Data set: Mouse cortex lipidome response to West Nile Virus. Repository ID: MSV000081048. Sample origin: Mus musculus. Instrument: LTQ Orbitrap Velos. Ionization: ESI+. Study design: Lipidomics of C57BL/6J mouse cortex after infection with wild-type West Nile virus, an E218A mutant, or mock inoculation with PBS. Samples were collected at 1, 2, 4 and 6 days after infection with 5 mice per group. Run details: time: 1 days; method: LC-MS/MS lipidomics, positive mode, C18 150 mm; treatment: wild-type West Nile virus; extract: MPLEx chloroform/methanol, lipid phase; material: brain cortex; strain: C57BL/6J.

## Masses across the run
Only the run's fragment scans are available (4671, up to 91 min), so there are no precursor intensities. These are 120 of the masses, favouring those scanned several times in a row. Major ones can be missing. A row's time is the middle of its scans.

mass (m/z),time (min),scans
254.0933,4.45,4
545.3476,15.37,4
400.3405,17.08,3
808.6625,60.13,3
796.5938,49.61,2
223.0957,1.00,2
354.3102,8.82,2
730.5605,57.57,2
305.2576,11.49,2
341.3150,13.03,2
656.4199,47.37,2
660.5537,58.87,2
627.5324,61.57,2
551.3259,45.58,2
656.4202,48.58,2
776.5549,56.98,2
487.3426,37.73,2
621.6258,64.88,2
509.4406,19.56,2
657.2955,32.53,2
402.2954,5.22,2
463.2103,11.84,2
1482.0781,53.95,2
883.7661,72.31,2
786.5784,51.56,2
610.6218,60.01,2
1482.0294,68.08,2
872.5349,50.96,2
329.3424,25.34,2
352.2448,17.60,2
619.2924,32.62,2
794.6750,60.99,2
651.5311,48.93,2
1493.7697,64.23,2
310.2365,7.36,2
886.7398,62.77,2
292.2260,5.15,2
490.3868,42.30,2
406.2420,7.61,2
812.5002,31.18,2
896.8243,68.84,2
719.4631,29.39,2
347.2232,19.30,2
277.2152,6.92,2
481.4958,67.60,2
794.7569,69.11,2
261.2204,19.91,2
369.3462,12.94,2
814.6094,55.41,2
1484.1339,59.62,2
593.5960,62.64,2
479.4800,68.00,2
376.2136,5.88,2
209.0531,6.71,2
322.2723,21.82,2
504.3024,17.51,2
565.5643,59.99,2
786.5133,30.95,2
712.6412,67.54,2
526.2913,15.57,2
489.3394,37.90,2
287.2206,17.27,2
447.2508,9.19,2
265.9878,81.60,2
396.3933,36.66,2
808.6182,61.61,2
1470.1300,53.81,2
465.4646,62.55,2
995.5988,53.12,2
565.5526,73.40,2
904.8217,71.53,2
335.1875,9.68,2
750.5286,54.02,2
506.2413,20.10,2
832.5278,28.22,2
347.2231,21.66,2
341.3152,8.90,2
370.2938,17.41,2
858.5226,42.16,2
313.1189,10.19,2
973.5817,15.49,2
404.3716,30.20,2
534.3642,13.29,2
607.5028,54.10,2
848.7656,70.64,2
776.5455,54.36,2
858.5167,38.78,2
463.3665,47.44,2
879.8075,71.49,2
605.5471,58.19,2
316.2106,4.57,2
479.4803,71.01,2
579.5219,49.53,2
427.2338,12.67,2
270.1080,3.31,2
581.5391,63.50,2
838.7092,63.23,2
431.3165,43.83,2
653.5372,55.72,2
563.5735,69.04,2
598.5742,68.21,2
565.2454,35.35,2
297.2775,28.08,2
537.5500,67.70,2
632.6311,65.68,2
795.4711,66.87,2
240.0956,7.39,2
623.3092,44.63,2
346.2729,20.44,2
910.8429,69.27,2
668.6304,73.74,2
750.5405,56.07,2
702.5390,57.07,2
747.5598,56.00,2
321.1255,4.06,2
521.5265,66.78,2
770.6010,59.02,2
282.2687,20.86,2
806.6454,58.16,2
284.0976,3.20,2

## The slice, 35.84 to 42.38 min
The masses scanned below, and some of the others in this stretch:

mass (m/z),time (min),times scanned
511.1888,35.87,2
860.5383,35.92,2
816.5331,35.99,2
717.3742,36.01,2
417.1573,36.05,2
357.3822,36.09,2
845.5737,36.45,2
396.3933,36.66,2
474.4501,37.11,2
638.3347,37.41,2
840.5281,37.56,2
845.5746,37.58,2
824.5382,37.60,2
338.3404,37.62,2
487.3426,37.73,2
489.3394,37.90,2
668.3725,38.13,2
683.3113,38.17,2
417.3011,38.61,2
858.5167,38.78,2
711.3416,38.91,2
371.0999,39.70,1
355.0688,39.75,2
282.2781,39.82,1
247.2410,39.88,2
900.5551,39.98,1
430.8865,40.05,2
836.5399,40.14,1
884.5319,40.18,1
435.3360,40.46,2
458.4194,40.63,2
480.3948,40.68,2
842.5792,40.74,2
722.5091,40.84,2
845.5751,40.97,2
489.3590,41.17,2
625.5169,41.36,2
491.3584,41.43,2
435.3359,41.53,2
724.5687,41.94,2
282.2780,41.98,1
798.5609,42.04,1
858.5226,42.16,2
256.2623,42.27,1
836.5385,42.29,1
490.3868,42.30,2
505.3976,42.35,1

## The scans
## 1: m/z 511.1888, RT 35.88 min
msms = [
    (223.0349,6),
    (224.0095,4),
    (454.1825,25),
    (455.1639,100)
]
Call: Candidate ion formulas, none certain: C23H31N2O11+, score 0.14.

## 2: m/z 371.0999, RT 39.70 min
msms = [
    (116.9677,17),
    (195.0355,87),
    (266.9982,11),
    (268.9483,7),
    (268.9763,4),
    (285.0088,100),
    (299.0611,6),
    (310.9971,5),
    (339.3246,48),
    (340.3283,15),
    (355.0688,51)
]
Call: Likely siloxane background ion. This scan alone may not settle the call. (p = 0.93)

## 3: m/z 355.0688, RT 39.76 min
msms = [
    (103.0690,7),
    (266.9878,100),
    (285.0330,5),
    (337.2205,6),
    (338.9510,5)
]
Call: Likely siloxane background ion. This scan alone may not settle the call. (p = 0.93)

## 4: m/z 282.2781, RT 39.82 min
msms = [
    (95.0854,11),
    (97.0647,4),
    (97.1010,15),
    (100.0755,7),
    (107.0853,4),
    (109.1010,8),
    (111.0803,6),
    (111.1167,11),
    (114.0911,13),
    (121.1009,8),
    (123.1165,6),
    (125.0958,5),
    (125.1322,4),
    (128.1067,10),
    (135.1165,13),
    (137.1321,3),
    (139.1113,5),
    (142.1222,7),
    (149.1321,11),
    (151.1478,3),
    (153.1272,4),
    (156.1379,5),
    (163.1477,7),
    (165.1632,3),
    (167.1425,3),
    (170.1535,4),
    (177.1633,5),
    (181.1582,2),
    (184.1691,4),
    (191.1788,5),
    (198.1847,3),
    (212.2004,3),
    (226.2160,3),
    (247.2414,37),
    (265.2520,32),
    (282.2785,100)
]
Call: A weak lead: FA 18:1 amide, C18H35NO, [M+H]+. (p = 0.53).
Peak formulas, by exact mass:
  282.2785 C18H36NO+ precursor
  265.2520 C18H33O+ (NH3 lost)
  247.2414 C18H31+ (H2O + NH3 lost)
  226.2160 C14H28NO+ (C4H8 lost)
  212.2004 C13H26NO+ (C5H10 lost)
  198.1847 C12H24NO+ (C6H12 lost)
  184.1691 C11H22NO+ (C7H14 lost)
  181.1582 C12H21O+
  170.1535 C10H20NO+
  167.1425 C11H19O+
  165.1632 C12H21+
  156.1379 C9H18NO+
  153.1272 C10H17O+
  151.1478 C11H19+
  149.1321 C11H17+
  142.1222 C8H16NO+
  139.1113 C9H15O+
  137.1321 C10H17+
  135.1165 C10H15+
  128.1067 C7H14NO+
  125.1322 C9H17+
  125.0958 C8H13O+
  123.1165 C9H15+
  121.1009 C9H13+
  114.0911 C6H12NO+
  111.1167 C8H15+
  111.0803 C7H11O+
  109.1010 C8H13+
  107.0853 C8H11+
  100.0755 C5H10NO+
  97.1010 C7H13+
  97.0647 C6H9O+
  95.0854 C7H11+

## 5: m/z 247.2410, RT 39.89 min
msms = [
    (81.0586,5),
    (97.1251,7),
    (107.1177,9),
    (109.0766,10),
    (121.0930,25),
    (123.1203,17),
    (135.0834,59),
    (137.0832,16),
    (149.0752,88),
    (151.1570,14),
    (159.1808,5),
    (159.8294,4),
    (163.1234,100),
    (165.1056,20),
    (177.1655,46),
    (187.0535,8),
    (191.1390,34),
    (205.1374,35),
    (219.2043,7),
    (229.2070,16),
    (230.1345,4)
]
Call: The ion is C18H31+. This scan alone may not settle the call. Much of the strong signal is not assigned to this ion.

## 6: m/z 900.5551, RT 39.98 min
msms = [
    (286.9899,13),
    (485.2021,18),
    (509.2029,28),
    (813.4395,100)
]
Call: Best ion formula, uncertain: C47H83NO13P+. Another ion of the same compound would help confirm this.

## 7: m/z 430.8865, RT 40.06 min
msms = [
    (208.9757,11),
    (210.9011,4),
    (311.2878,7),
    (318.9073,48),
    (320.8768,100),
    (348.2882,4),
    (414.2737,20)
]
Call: Likely inorganic or metal-containing ion. This scan alone may not settle the call. (p = 0.78)

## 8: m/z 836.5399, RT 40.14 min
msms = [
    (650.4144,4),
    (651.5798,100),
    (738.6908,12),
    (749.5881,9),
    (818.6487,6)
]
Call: The ion is C46H79NO10P+. This scan alone may not settle the call.

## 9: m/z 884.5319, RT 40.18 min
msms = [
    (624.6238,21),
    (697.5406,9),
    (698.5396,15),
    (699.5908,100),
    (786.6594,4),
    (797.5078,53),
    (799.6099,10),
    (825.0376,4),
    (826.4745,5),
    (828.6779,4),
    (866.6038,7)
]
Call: Best ion formula, uncertain: C46H78NO15+. This scan alone may not settle the call. Much of the strong signal is not assigned to this ion.

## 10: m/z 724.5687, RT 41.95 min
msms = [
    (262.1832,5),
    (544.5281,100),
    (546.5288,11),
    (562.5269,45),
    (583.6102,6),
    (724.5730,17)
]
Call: A weak lead: HexCer 36:3;O2, C42H77NO8, [M+H]+. This scan alone may not settle the call. (p = 0.67).
Peak formulas, by exact mass:
  724.5730 C42H78NO8+ precursor
  544.5281 C33H70NO4+

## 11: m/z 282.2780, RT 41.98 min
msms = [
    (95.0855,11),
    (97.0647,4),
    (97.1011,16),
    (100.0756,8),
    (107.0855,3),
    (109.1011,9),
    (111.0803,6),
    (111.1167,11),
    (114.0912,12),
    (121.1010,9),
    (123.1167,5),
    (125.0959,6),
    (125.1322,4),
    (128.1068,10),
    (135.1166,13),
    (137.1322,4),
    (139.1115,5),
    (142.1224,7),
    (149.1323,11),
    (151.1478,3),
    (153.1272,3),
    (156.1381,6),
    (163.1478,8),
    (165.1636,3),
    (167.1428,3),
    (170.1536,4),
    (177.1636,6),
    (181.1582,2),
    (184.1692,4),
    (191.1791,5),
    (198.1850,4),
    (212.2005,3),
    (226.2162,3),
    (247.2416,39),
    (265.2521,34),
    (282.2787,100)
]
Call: A weak lead: FA 18:1 amide, C18H35NO, [M+H]+. (p = 0.53).
Peak formulas, by exact mass:
  282.2787 C18H36NO+ precursor
  265.2521 C18H33O+ (NH3 lost)
  247.2416 C18H31+ (H2O + NH3 lost)
  226.2162 C14H28NO+ (C4H8 lost)
  212.2005 C13H26NO+ (C5H10 lost)
  198.1850 C12H24NO+ (C6H12 lost)
  184.1692 C11H22NO+ (C7H14 lost)
  181.1582 C12H21O+
  170.1536 C10H20NO+
  167.1428 C11H19O+
  165.1636 C12H21+
  156.1381 C9H18NO+
  153.1272 C10H17O+
  151.1478 C11H19+
  149.1323 C11H17+
  142.1224 C8H16NO+
  139.1115 C9H15O+
  137.1322 C10H17+
  135.1166 C10H15+
  128.1068 C7H14NO+
  125.1322 C9H17+
  125.0959 C8H13O+
  123.1167 C9H15+
  121.1010 C9H13+
  114.0912 C6H12NO+
  111.1167 C8H15+
  111.0803 C7H11O+
  109.1011 C8H13+
  107.0855 C8H11+
  100.0756 C5H10NO+
  97.1011 C7H13+
  97.0647 C6H9O+
  95.0855 C7H11+

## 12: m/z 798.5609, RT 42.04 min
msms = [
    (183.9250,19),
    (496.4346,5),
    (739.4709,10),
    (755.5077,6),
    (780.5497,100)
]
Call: Best ion formula, uncertain: C44H81NO9P+. This scan alone may not settle the call. (p = 0.70).
Peak formulas, by exact mass:
  780.5497 C44H79NO8P+ (H2O lost)
  496.4346 C30H58NO4+

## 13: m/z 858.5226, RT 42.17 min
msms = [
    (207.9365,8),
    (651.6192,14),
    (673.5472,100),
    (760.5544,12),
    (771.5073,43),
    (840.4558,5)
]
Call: The ion is C46H78NNaO10P+. This scan alone may not settle the call.

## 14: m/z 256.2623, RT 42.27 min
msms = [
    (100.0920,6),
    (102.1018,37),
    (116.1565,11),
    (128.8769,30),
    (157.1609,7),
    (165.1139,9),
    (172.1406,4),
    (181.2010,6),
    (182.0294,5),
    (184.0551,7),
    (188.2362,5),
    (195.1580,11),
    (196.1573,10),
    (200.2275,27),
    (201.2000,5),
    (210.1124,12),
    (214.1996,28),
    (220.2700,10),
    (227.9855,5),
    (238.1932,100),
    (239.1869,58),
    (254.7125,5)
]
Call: Best ion formula, uncertain: C16H34NO+.

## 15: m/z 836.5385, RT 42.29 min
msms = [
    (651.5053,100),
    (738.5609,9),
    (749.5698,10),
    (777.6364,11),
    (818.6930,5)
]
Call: A weak lead: PS 40:6, C46H78NO10P, [M+H]+. This scan alone may not settle the call. (p = 0.66)

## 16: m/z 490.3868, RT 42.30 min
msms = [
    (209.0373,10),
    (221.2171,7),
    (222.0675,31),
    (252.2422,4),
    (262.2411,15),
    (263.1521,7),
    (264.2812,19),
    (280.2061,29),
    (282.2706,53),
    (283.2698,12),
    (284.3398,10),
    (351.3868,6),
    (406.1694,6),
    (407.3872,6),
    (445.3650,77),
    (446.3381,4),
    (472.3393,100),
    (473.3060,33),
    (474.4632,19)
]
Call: Best ion formula, uncertain: C30H52NO4+.

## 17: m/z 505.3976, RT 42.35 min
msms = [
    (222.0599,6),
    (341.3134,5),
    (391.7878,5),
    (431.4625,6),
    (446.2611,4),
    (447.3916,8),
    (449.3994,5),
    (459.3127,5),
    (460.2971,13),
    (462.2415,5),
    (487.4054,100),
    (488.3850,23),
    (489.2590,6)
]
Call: Best ion formula, uncertain: C30H53N2O4+. This scan alone may not settle the call. Much of the strong signal is not assigned to this ion.

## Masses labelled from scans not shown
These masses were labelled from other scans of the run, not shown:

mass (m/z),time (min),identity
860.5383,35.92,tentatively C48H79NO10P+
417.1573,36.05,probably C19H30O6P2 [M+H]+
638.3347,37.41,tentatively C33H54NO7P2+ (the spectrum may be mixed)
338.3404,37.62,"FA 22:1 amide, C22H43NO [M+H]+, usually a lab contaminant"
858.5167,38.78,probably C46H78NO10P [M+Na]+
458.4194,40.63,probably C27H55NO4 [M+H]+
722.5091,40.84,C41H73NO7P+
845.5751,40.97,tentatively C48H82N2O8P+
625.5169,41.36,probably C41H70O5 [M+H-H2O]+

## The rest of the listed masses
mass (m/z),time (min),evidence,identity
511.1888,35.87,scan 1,no label
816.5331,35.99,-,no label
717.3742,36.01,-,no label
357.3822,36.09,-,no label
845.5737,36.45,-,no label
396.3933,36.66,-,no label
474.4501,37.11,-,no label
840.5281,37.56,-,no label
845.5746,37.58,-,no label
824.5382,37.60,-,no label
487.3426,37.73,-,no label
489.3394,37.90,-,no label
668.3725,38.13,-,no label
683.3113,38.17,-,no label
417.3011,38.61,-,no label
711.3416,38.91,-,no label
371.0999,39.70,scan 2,probably a siloxane background ion
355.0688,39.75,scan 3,probably a siloxane background ion
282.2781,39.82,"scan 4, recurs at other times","tentatively FA 18:1 amide, C18H35NO [M+H]+, usually a lab contaminant (perhaps background, or a peak's tail)"
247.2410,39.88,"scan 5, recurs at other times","probably C18H31+ (the spectrum may be mixed) (perhaps background, or a peak's tail)"
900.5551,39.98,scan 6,tentatively C47H83NO13P+
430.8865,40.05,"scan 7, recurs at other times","probably an inorganic or metal-containing ion (perhaps background, or a peak's tail)"
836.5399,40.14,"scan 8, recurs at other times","probably C46H79NO10P+ (perhaps background, or a peak's tail)"
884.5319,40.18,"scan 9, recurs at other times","tentatively C46H78NO15+ (the spectrum may be mixed) (perhaps background, or a peak's tail)"
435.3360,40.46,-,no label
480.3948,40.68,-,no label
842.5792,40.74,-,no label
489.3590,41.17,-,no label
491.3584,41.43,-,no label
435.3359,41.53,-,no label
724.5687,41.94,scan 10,"tentatively HexCer 36:3;O2, C42H77NO8 [M+H]+"
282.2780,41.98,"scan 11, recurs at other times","tentatively FA 18:1 amide, C18H35NO [M+H]+, usually a lab contaminant (perhaps background, or a peak's tail)"
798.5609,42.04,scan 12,tentatively C44H81NO9P+
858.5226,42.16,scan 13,probably C46H78NNaO10P+
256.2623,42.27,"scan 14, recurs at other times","tentatively C16H34NO+ (perhaps background, or a peak's tail)"
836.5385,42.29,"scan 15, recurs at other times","tentatively PS 40:6, C46H78NO10P [M+H]+ (perhaps background, or a peak's tail)"
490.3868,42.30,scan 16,tentatively C30H52NO4+
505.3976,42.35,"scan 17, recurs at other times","tentatively C30H53N2O4+ (the spectrum may be mixed) (perhaps background, or a peak's tail)"